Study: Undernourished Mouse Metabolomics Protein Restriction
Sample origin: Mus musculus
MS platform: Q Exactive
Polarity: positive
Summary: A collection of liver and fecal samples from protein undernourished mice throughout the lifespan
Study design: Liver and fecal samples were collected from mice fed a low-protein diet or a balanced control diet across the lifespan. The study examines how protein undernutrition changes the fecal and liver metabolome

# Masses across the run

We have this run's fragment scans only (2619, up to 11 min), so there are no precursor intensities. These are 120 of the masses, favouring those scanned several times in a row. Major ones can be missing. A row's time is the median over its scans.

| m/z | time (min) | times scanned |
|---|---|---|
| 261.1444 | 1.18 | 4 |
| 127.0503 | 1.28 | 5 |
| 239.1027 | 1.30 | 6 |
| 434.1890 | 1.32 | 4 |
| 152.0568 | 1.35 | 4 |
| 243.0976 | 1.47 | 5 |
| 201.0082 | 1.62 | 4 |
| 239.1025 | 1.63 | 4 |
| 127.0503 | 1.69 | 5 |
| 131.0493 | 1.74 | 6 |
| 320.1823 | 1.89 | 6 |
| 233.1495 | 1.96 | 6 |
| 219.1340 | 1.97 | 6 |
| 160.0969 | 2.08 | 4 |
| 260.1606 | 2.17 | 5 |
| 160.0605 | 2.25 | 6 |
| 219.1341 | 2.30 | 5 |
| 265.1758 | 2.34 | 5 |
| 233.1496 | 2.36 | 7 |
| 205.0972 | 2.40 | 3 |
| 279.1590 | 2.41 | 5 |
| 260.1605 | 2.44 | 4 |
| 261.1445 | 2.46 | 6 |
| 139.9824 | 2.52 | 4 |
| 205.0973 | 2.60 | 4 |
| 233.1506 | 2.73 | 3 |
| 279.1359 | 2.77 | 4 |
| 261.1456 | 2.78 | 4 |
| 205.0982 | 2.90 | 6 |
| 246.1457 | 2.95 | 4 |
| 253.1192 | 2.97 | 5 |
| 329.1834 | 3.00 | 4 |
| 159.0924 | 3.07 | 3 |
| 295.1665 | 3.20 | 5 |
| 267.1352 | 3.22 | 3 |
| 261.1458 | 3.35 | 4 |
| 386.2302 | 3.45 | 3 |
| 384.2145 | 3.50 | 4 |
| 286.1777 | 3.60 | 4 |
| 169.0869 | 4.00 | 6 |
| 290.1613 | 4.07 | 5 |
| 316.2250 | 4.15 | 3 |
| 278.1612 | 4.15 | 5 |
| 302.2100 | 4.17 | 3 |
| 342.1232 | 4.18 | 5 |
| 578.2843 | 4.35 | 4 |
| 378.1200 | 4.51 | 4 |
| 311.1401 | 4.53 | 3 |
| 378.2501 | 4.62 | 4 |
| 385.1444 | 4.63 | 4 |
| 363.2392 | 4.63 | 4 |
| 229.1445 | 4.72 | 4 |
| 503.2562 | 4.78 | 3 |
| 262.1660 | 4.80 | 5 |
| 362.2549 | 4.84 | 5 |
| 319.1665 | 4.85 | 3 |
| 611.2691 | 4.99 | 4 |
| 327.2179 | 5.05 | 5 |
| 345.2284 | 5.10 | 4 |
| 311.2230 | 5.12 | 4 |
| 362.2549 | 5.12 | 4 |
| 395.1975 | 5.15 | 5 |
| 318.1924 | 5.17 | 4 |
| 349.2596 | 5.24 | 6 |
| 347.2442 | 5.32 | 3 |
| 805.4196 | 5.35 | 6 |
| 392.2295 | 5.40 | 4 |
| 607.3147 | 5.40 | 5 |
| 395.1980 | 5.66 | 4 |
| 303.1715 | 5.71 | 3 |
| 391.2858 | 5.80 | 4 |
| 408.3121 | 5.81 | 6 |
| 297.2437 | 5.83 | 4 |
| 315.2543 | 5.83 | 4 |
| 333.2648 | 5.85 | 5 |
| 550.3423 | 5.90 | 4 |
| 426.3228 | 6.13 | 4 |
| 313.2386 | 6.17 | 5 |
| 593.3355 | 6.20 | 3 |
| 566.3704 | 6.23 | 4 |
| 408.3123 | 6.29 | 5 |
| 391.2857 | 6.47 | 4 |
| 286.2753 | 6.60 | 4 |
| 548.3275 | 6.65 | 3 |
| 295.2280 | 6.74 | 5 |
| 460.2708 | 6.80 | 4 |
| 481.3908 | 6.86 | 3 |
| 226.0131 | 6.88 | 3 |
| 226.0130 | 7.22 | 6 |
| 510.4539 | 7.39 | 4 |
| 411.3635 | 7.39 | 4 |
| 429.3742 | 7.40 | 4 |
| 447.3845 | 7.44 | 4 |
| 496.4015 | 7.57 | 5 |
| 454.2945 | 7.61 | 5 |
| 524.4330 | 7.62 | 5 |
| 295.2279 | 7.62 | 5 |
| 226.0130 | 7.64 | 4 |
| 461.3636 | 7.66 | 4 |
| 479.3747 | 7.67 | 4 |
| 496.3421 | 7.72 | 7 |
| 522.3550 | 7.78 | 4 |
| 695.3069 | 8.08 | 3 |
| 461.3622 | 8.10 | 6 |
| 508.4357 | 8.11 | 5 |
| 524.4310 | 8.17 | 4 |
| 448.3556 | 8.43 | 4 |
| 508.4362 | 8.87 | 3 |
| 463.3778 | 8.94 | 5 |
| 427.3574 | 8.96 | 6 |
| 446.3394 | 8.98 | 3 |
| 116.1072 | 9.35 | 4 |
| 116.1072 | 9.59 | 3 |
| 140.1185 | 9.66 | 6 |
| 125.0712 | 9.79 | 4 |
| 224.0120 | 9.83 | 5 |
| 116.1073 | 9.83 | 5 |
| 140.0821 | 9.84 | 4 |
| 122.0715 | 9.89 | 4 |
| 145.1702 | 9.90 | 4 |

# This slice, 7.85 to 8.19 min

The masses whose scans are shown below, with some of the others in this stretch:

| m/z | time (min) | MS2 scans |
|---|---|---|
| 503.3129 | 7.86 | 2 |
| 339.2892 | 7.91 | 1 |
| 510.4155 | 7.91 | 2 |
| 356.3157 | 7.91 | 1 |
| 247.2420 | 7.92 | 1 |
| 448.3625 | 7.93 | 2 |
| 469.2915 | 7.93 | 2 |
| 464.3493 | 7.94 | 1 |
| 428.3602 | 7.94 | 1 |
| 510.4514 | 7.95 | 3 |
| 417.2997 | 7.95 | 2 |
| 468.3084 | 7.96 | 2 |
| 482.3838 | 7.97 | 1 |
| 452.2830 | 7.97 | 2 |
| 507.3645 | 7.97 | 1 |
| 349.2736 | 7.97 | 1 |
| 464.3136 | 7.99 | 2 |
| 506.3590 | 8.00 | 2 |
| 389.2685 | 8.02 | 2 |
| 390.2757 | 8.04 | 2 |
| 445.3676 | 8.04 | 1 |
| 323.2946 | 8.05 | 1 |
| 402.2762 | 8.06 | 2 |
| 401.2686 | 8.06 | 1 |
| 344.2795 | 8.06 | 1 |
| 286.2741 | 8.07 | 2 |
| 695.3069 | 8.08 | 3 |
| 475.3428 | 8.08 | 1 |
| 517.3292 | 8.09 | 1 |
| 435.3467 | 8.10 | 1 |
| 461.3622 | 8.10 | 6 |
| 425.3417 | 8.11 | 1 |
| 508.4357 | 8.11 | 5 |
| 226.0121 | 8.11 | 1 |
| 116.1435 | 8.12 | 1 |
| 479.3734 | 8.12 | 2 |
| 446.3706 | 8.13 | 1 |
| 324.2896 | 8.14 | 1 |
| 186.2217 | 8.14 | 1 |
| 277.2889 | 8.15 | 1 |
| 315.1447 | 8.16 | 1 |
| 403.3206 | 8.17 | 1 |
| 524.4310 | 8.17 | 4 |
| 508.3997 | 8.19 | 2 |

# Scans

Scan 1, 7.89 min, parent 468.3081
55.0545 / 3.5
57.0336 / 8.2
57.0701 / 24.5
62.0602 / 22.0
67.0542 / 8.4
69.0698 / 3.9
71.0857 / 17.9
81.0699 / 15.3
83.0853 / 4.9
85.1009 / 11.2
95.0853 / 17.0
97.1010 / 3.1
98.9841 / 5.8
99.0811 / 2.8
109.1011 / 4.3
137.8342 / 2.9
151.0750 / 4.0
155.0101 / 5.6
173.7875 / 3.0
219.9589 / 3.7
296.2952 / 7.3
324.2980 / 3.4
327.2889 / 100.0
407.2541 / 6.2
Level 3: LPE 17:0 | C22H46NO7P | [M+H]+. Branching and the place of the chain on the backbone are not determined.
Fragment ions: 57.0336 C3H5O+ | 57.0701 C4H9+ | 62.0602 C2H8NO+ | 67.0542 C5H7+ | 71.0857 C5H11+ | 81.0699 C6H9+ | 83.0853 C6H11+ | 85.1009 C6H13+ | 95.0853 C7H11+ | 98.9841 H4O4P+ | 109.1011 C8H13+ | 155.0101 C3H8O5P+ | 296.2952 C19H38NO+ | 327.2889 C20H39O3+ | 407.2541 C20H40O6P+ (C2H7NO lost)

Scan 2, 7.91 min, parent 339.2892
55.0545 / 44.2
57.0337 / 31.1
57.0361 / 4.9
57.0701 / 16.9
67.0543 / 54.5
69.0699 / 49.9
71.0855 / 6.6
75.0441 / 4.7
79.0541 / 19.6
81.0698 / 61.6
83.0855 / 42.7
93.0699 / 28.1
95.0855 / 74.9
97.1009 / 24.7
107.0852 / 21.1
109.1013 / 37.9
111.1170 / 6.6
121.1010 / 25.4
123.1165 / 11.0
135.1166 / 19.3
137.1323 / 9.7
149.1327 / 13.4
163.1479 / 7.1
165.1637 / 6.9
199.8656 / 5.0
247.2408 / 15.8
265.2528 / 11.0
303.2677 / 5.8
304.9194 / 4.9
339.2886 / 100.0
Composition C21H39O3+; not identified further. May be an in-source fragment.
Fragment ions: 55.0545 C4H7+ | 57.0337 C3H5O+ | 57.0701 C4H9+ | 67.0543 C5H7+ | 69.0699 C5H9+ | 71.0855 C5H11+ | 75.0441 C3H7O2+ | 79.0541 C6H7+ | 81.0698 C6H9+ | 83.0855 C6H11+ | 93.0699 C7H9+ | 95.0855 C7H11+ | 97.1009 C7H13+ | 107.0852 C8H11+ | 109.1013 C8H13+ | 111.1170 C8H15+ | 121.1010 C9H13+ | 123.1165 C9H15+ | 135.1166 C10H15+ | 137.1323 C10H17+ | 149.1327 C11H17+ | 163.1479 C12H19+ | 165.1637 C12H21+ | 247.2408 C18H31+ (C3H8O3 lost) | 265.2528 C18H33O+ (C3H6O2 lost) | 303.2677 C21H35O+ (2 H2O lost) | 339.2886 C21H39O3+ (precursor)

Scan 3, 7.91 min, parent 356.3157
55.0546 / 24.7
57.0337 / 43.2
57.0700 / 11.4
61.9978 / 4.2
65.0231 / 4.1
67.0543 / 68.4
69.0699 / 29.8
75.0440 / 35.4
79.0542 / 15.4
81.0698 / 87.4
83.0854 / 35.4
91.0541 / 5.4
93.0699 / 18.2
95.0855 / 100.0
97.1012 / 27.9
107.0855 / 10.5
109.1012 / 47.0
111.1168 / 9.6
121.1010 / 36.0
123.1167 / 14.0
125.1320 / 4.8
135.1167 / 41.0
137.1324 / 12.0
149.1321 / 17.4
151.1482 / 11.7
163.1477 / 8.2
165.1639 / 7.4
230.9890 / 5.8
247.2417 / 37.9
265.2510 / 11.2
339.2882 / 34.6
Composition C21H42NO3+; not identified further.
Fragment ions: 55.0546 C4H7+ | 57.0337 C3H5O+ | 57.0700 C4H9+ | 65.0231 CH5O3+ | 67.0543 C5H7+ | 69.0699 C5H9+ | 75.0440 C3H7O2+ | 79.0542 C6H7+ | 81.0698 C6H9+ | 83.0854 C6H11+ | 91.0541 C7H7+ | 93.0699 C7H9+ | 95.0855 C7H11+ | 97.1012 C7H13+ | 107.0855 C8H11+ | 109.1012 C8H13+ | 111.1168 C8H15+ | 121.1010 C9H13+ | 123.1167 C9H15+ | 125.1320 C9H17+ | 135.1167 C10H15+ | 137.1324 C10H17+ | 149.1321 C11H17+ | 151.1482 C11H19+ | 163.1477 C12H19+ | 165.1639 C12H21+ | 247.2417 C18H31+ | 265.2510 C18H33O+ (C3H9NO2 lost) | 339.2882 C21H39O3+ (NH3 lost)

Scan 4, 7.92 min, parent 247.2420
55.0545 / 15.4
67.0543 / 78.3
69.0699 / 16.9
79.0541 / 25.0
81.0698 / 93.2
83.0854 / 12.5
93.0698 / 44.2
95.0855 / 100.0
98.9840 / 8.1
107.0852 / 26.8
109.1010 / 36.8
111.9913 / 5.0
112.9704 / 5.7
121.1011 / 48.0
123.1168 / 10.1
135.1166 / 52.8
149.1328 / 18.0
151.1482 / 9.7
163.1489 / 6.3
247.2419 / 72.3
Composition C18H31+; not identified further.
Fragment ions: 55.0545 C4H7+ | 67.0543 C5H7+ | 69.0699 C5H9+ | 79.0541 C6H7+ | 81.0698 C6H9+ | 83.0854 C6H11+ | 93.0698 C7H9+ | 95.0855 C7H11+ | 107.0852 C8H11+ | 109.1010 C8H13+ | 121.1011 C9H13+ | 123.1168 C9H15+ | 135.1166 C10H15+ | 149.1328 C11H17+ (C7H14 lost) | 151.1482 C11H19+ (C7H12 lost) | 163.1489 C12H19+ (C6H12 lost) | 247.2419 C18H31+ (precursor)

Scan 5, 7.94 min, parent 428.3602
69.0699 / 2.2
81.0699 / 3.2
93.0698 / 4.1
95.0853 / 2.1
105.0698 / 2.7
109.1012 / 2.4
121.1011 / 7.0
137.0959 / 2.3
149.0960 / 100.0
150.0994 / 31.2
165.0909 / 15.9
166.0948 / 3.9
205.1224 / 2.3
Composition C29H47O2+; not identified further. What was isolated is the M+1 isotope of that ion.

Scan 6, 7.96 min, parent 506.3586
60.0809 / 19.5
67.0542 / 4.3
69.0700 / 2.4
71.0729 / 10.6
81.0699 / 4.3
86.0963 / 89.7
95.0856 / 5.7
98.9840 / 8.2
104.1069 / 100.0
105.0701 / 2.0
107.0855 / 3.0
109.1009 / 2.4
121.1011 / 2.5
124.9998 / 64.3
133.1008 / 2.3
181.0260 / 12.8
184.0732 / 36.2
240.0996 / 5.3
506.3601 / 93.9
[M+H]+ of C26H52NO6P. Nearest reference: LPC O-18:2; the fit is partial. The chain is known only by its carbons and double bonds.
Fragment ions: 86.0963 C5H12N+ | 95.0856 C7H11+ | 98.9840 H4O4P+ | 104.1069 C5H14NO+ | 124.9998 C2H6O4P+ | 181.0260 C5H10O5P+ | 184.0732 C5H15NO4P+ | 240.0996 C8H19NO5P+ | 506.3601 C26H53NO6P+ (precursor)

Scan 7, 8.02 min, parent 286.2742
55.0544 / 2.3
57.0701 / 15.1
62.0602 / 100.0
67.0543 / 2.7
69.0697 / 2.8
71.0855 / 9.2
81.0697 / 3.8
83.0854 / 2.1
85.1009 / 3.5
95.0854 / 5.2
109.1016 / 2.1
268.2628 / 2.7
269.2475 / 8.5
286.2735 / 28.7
Neutral formula C17H35NO2 ([M+H]+); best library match Pentadecanoyl Ethanolamide, SMILES CCCCCCCCCCCCCCC(=O)NCCO. Lipid shorthand: NAE 15:0. Chain, branch and double-bond positions are not determined.
Fragment ions: 57.0701 C4H9+ | 62.0602 C2H8NO+ | 67.0543 C5H7+ | 69.0697 C5H9+ | 71.0855 C5H11+ | 81.0697 C6H9+ | 83.0854 C6H11+ | 85.1009 C6H13+ | 95.0854 C7H11+ | 109.1016 C8H13+ | 268.2628 C17H34NO+ (H2O lost) | 269.2475 C17H33O2+ (NH3 lost) | 286.2735 C17H36NO2+ (precursor)

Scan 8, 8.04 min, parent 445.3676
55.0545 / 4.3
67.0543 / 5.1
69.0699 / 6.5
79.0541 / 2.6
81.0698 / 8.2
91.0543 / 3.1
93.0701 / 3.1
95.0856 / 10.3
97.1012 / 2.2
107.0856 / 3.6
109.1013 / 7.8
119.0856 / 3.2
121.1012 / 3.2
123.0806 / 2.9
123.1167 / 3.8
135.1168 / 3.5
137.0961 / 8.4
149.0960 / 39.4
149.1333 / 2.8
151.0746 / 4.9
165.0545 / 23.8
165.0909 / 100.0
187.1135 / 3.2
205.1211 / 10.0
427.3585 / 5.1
Composition C29H49O3+; not identified further. Class: Prenol lipids. May be an in-source fragment.
Fragment ions: 55.0545 C4H7+ | 67.0543 C5H7+ | 69.0699 C5H9+ | 81.0698 C6H9+ | 95.0856 C7H11+ | 109.1013 C8H13+ | 137.0961 C9H13O+ | 149.0960 C10H13O+ | 151.0746 C9H11O2+ | 165.0545 C9H9O3+ | 165.0909 C10H13O2+ | 205.1211 C13H17O2+ | 427.3585 C29H47O2+ (H2O lost)

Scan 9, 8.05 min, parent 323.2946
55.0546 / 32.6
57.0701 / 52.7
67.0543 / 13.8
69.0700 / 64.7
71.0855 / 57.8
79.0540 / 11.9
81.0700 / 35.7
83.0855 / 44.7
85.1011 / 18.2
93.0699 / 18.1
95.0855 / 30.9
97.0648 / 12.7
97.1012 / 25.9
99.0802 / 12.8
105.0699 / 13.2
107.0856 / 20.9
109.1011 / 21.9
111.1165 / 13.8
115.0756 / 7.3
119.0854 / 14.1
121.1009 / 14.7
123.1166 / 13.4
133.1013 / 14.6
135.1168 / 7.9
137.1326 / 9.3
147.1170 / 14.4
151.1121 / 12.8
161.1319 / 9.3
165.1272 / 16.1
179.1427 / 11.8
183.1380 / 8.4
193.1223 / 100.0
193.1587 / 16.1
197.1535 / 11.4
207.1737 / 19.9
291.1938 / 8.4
Best ion formula, uncertain: C21H39O2+. This scan alone may not settle the call.
Fragment ions: 55.0546 C4H7+ | 57.0701 C4H9+ | 67.0543 C5H7+ | 69.0700 C5H9+ | 71.0855 C5H11+ | 79.0540 C6H7+ | 81.0700 C6H9+ | 83.0855 C6H11+ | 85.1011 C6H13+ | 93.0699 C7H9+ | 95.0855 C7H11+ | 97.0648 C6H9O+ | 97.1012 C7H13+ | 99.0802 C6H11O+ | 105.0699 C8H9+ | 107.0856 C8H11+ | 109.1011 C8H13+ | 111.1165 C8H15+ | 115.0756 C6H11O2+ | 119.0854 C9H11+ | 121.1009 C9H13+ | 123.1166 C9H15+ | 133.1013 C10H13+ | 135.1168 C10H15+ | 137.1326 C10H17+ | 147.1170 C11H15+ | 151.1121 C10H15O+ | 161.1319 C12H17+ | 165.1272 C11H17O+ | 179.1427 C12H19O+ | 183.1380 C11H19O2+ | 193.1587 C13H21O+ | 197.1535 C12H21O2+ | 207.1737 C14H23O+

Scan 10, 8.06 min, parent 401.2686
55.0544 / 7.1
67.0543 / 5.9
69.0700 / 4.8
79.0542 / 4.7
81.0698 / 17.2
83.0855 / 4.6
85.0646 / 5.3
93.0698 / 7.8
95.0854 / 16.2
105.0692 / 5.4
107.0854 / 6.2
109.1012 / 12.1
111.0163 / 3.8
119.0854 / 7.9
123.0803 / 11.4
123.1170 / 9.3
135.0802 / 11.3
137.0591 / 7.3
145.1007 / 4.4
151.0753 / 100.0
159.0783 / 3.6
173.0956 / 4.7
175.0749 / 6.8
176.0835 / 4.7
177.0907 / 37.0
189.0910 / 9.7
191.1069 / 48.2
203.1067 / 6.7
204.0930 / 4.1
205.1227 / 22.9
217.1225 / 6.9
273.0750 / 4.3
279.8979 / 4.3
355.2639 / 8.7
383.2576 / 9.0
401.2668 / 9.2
Tentatively 11'-carboxy-gamma-tocotrienol, CC(=CCCC1(C)CCc2cc(O)c(C)c(C)c2O1)CCC=C(C)CCC(=O)O (C25H36O4, [M+H]+). Class: Prenol lipids.
Fragment ions: 55.0544 C4H7+ | 67.0543 C5H7+ | 69.0700 C5H9+ | 79.0542 C6H7+ | 81.0698 C6H9+ | 83.0855 C6H11+ | 85.0646 C5H9O+ | 93.0698 C7H9+ | 95.0854 C7H11+ | 105.0692 C8H9+ | 107.0854 C8H11+ | 109.1012 C8H13+ | 119.0854 C9H11+ | 123.0803 C8H11O+ | 123.1170 C9H15+ | 135.0802 C9H11O+ | 137.0591 C8H9O2+ | 145.1007 C11H13+ | 151.0753 C9H11O2+ | 173.0956 C12H13O+ | 175.0749 C11H11O2+ | 177.0907 C11H13O2+ | 189.0910 C12H13O2+ | 191.1069 C12H15O2+ | 203.1067 C13H15O2+ | 205.1227 C13H17O2+ | 217.1225 C14H17O2+ | 355.2639 C24H35O2+ (CH2O2 lost) | 383.2576 C25H35O3+ (H2O lost) | 401.2668 C25H37O4+ (precursor)
Chance of each structure for C25H36O4 [M+H]+: 11'-carboxy-gamma-tocotrienol, CC(=CCCC1(C)CCc2cc(O)c(C)c(C)c2O1)CCC=C(C)CCC(=O)O (0.54) | not listed (0.46)

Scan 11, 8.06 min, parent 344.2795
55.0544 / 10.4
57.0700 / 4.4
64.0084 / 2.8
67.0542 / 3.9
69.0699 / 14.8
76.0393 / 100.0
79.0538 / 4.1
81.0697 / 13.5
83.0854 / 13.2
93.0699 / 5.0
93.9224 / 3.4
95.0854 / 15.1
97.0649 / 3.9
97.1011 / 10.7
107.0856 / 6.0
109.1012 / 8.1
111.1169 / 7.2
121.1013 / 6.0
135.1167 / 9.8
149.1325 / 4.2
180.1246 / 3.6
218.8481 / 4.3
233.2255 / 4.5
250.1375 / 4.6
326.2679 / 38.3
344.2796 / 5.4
Composition C19H38NO4+; not identified further. Class: Carboxylic acids and derivatives.
Fragment ions: 55.0544 C4H7+ | 57.0700 C4H9+ | 69.0699 C5H9+ | 76.0393 C2H6NO2+ | 79.0538 C6H7+ | 81.0697 C6H9+ | 83.0854 C6H11+ | 93.0699 C7H9+ | 95.0854 C7H11+ | 97.1011 C7H13+ | 107.0856 C8H11+ | 109.1012 C8H13+ | 111.1169 C8H15+ | 121.1013 C9H13+ | 135.1167 C10H15+ | 149.1325 C11H17+ | 233.2255 C17H29+ | 326.2679 C19H36NO3+ (H2O lost) | 344.2796 C19H38NO4+ (precursor)

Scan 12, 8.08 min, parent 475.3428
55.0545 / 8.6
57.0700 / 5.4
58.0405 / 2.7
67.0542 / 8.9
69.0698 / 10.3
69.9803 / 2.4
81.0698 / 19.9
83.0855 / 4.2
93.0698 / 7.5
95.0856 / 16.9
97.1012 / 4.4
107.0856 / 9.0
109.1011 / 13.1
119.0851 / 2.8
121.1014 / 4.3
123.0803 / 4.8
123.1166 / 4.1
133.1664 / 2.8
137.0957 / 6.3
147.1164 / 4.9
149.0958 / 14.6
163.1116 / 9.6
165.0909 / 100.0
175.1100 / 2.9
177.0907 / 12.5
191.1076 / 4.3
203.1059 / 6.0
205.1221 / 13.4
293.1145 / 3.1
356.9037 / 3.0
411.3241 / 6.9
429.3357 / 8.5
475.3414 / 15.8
Composition C29H47O5+; not identified further.
Fragment ions: 55.0545 C4H7+ | 57.0700 C4H9+ | 67.0542 C5H7+ | 69.0698 C5H9+ | 81.0698 C6H9+ | 83.0855 C6H11+ | 93.0698 C7H9+ | 95.0856 C7H11+ | 97.1012 C7H13+ | 107.0856 C8H11+ | 109.1011 C8H13+ | 121.1014 C9H13+ | 123.0803 C8H11O+ | 123.1166 C9H15+ | 137.0957 C9H13O+ | 147.1164 C11H15+ | 149.0958 C10H13O+ | 163.1116 C11H15O+ | 165.0909 C10H13O2+ | 177.0907 C11H13O2+ | 191.1076 C12H15O2+ | 203.1059 C13H15O2+ | 205.1221 C13H17O2+ | 411.3241 C28H43O2+ (CH2O2 + H2O lost) | 429.3357 C28H45O3+ (CH2O2 lost) | 475.3414 C29H47O5+ (precursor)

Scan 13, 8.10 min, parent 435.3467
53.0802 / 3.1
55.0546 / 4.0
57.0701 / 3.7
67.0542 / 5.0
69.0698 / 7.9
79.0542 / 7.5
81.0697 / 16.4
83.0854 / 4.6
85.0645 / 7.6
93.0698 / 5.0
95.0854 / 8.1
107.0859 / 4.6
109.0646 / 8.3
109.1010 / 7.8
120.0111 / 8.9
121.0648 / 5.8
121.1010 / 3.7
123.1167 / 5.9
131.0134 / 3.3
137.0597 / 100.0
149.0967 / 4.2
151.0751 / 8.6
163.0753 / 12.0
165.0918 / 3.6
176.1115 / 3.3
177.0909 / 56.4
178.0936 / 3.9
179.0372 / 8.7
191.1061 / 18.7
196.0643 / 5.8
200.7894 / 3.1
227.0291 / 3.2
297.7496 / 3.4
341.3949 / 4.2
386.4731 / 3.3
Best ion formula, uncertain: C27H47O4+.
Fragment ions: 55.0546 C4H7+ | 67.0542 C5H7+ | 69.0698 C5H9+ | 79.0542 C6H7+ | 81.0697 C6H9+ | 83.0854 C6H11+ | 85.0645 C5H9O+ | 93.0698 C7H9+ | 95.0854 C7H11+ | 107.0859 C8H11+ | 109.0646 C7H9O+ | 109.1010 C8H13+ | 121.0648 C8H9O+ | 123.1167 C9H15+ | 137.0597 C8H9O2+ | 149.0967 C10H13O+ | 151.0751 C9H11O2+ | 163.0753 C10H11O2+ | 177.0909 C11H13O2+ | 191.1061 C12H15O2+
Chance of each structure for C27H46O4 [M+H]+: [16]-Gingerol, CCCCCCCCCCCCCCCC(O)CC(=O)CCc1ccc(O)c(OC)c1 (0.35) | Cc1cc(O)cc2c1OC(C)(CCCC(C)CCCC(C)CCCC(CO)CO)CC2 (0.05) | not listed (0.60)

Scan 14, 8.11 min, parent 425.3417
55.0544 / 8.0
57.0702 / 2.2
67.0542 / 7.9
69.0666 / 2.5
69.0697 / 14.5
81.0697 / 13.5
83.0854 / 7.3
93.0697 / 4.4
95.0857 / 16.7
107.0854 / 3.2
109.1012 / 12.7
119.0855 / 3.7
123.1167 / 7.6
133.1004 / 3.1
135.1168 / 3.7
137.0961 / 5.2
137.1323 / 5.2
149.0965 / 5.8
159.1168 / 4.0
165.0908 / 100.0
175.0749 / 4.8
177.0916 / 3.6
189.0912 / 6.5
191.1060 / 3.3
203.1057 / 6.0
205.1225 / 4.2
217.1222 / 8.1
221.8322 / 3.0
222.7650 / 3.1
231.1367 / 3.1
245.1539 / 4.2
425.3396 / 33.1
Composition C29H45O2+; not identified further. This ion alone may not settle the call.
Fragment ions: 55.0544 C4H7+ | 67.0542 C5H7+ | 69.0697 C5H9+ | 81.0697 C6H9+ | 83.0854 C6H11+ | 93.0697 C7H9+ | 95.0857 C7H11+ | 109.1012 C8H13+ | 123.1167 C9H15+ | 137.0961 C9H13O+ | 137.1323 C10H17+ | 149.0965 C10H13O+ | 165.0908 C10H13O2+ | 175.0749 C11H11O2+ | 189.0912 C12H13O2+ | 203.1057 C13H15O2+ | 205.1225 C13H17O2+ | 217.1222 C14H17O2+ | 245.1539 C16H21O2+ | 425.3396 C29H45O2+ (precursor)

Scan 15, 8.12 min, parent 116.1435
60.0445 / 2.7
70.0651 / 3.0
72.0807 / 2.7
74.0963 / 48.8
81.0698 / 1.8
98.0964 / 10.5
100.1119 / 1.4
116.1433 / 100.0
Likely formula C7H17N ([M+H]+, ion C7H18N+). Class: Organonitrogen compounds.
Fragment ions: 72.0807 C4H10N+ (C3H8 lost) | 74.0963 C4H12N+ (C3H6 lost) | 116.1433 C7H18N+ (precursor)
Chance of each structure for C7H17N [M+H]+: N,N-diethylpropan-2-amine, CCN(CC)C(C)C (0.10) | CCCN(CC)CC (0.06) | not listed (0.84)

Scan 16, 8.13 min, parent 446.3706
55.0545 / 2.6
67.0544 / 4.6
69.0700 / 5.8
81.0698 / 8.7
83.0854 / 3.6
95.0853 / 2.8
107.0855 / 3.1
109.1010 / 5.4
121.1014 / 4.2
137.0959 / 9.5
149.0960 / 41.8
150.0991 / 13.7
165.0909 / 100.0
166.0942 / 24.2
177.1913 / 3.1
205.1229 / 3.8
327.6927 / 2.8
Likely formula C29H48O3 ([M+H]+, ion C29H49O3+). Class: Prenol lipids. What was isolated is the M+1 isotope of that ion.

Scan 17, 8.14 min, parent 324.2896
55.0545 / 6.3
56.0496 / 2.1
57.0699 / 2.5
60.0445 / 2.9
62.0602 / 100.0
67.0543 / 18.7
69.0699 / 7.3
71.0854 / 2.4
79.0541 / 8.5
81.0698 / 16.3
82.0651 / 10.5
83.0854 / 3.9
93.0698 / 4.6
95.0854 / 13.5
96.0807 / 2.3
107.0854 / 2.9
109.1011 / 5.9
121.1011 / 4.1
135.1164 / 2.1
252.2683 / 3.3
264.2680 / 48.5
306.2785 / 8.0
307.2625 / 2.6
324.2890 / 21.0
N-acylethanolamine; NAE 18:2; C20H37NO2; [M+H]+.
Fragment ions: 55.0545 C4H7+ | 62.0602 C2H8NO+ | 67.0543 C5H7+ | 69.0699 C5H9+ | 79.0541 C6H7+ | 81.0698 C6H9+ | 82.0651 C5H8N+ | 93.0698 C7H9+ | 95.0854 C7H11+ | 109.1011 C8H13+ | 121.1011 C9H13+ | 264.2680 C18H34N+ (C2H4O2 lost) | 306.2785 C20H36NO+ (H2O lost) | 324.2890 C20H38NO2+ (precursor)

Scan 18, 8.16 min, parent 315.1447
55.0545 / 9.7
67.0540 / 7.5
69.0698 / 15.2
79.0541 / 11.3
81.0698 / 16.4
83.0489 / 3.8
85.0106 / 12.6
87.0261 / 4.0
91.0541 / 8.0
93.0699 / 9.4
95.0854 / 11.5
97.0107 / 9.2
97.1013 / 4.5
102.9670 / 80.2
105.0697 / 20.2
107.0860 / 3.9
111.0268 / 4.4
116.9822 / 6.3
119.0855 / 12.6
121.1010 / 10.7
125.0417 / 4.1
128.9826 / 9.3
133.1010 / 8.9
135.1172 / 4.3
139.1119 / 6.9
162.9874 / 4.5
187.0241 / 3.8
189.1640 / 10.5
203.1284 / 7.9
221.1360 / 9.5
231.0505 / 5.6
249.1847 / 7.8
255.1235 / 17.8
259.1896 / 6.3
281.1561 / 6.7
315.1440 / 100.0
Best ion formula, uncertain: C18H20NO4+. What was isolated is the M+1 isotope of that ion.

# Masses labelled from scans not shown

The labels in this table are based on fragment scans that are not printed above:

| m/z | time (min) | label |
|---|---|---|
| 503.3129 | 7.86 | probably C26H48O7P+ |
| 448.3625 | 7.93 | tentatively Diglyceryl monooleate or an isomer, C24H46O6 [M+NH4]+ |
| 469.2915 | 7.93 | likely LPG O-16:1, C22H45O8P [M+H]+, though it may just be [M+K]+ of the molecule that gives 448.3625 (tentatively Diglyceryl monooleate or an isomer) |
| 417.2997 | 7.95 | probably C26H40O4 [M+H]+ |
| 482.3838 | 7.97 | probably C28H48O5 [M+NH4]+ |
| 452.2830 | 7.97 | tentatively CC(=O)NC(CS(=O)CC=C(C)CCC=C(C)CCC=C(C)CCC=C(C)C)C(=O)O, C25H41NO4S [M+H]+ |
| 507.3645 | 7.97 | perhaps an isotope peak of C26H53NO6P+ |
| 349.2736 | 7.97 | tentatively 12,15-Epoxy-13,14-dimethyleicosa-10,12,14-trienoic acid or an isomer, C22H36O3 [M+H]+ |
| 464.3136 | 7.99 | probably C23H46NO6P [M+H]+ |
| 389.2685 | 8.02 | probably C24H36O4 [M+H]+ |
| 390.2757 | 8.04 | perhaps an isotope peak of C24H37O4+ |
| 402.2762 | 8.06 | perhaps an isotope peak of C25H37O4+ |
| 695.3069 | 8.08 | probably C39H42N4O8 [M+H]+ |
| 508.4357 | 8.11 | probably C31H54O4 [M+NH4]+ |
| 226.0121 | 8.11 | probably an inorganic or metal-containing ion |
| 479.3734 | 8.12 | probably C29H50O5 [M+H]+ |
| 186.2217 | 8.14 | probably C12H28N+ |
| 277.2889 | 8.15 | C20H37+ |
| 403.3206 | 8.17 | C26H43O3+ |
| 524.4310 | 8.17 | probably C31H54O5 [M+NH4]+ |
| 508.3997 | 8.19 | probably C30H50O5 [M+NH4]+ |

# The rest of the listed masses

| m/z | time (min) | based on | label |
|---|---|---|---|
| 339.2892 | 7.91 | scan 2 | C21H39O3+ |
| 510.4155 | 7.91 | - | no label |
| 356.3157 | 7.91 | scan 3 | C21H42NO3+ |
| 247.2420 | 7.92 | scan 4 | C18H31+ |
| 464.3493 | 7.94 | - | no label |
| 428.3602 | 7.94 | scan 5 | perhaps an isotope peak of C29H47O2+ |
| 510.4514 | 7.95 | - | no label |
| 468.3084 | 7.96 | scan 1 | LPE 17:0, C22H46NO7P [M+H]+ |
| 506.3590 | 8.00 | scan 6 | tentatively LPC O-18:2 or an isomer, C26H52NO6P [M+H]+ |
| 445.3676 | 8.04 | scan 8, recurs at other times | C29H49O3+ (perhaps background, or a peak's tail) |
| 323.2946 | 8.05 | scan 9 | tentatively C21H39O2+ |
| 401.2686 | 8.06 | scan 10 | tentatively 11'-carboxy-gamma-tocotrienol, C25H36O4 [M+H]+ |
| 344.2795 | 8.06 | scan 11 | C19H38NO4+ |
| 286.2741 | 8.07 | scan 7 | putatively Pentadecanoyl Ethanolamide or an isomer, C17H35NO2 [M+H]+ |
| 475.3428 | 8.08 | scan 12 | C29H47O5+ |
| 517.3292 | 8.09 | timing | probably [M+K]+ of the molecule that gives 479.3734 (C29H50O5) |
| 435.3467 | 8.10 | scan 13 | tentatively C27H47O4+ |
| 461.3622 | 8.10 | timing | probably [M+H-H2O]+ of the molecule that gives 479.3734 (C29H50O5) |
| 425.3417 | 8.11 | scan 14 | probably C29H45O2+ |
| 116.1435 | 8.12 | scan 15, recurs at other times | probably C7H17N [M+H]+ (perhaps background, or a peak's tail) |
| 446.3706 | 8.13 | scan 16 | perhaps an isotope peak of C29H49O3+ |
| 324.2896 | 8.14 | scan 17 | NAE 18:2, C20H37NO2 [M+H]+ |
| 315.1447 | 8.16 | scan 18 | perhaps an isotope peak of C18H20NO4+ |

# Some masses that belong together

- At 8.12 min, 3 masses probably come from one molecule, C29H50O5: 479.3734 [M+H]+, 517.3292 [M+K]+ and 461.3622 [M+H-H2O]+.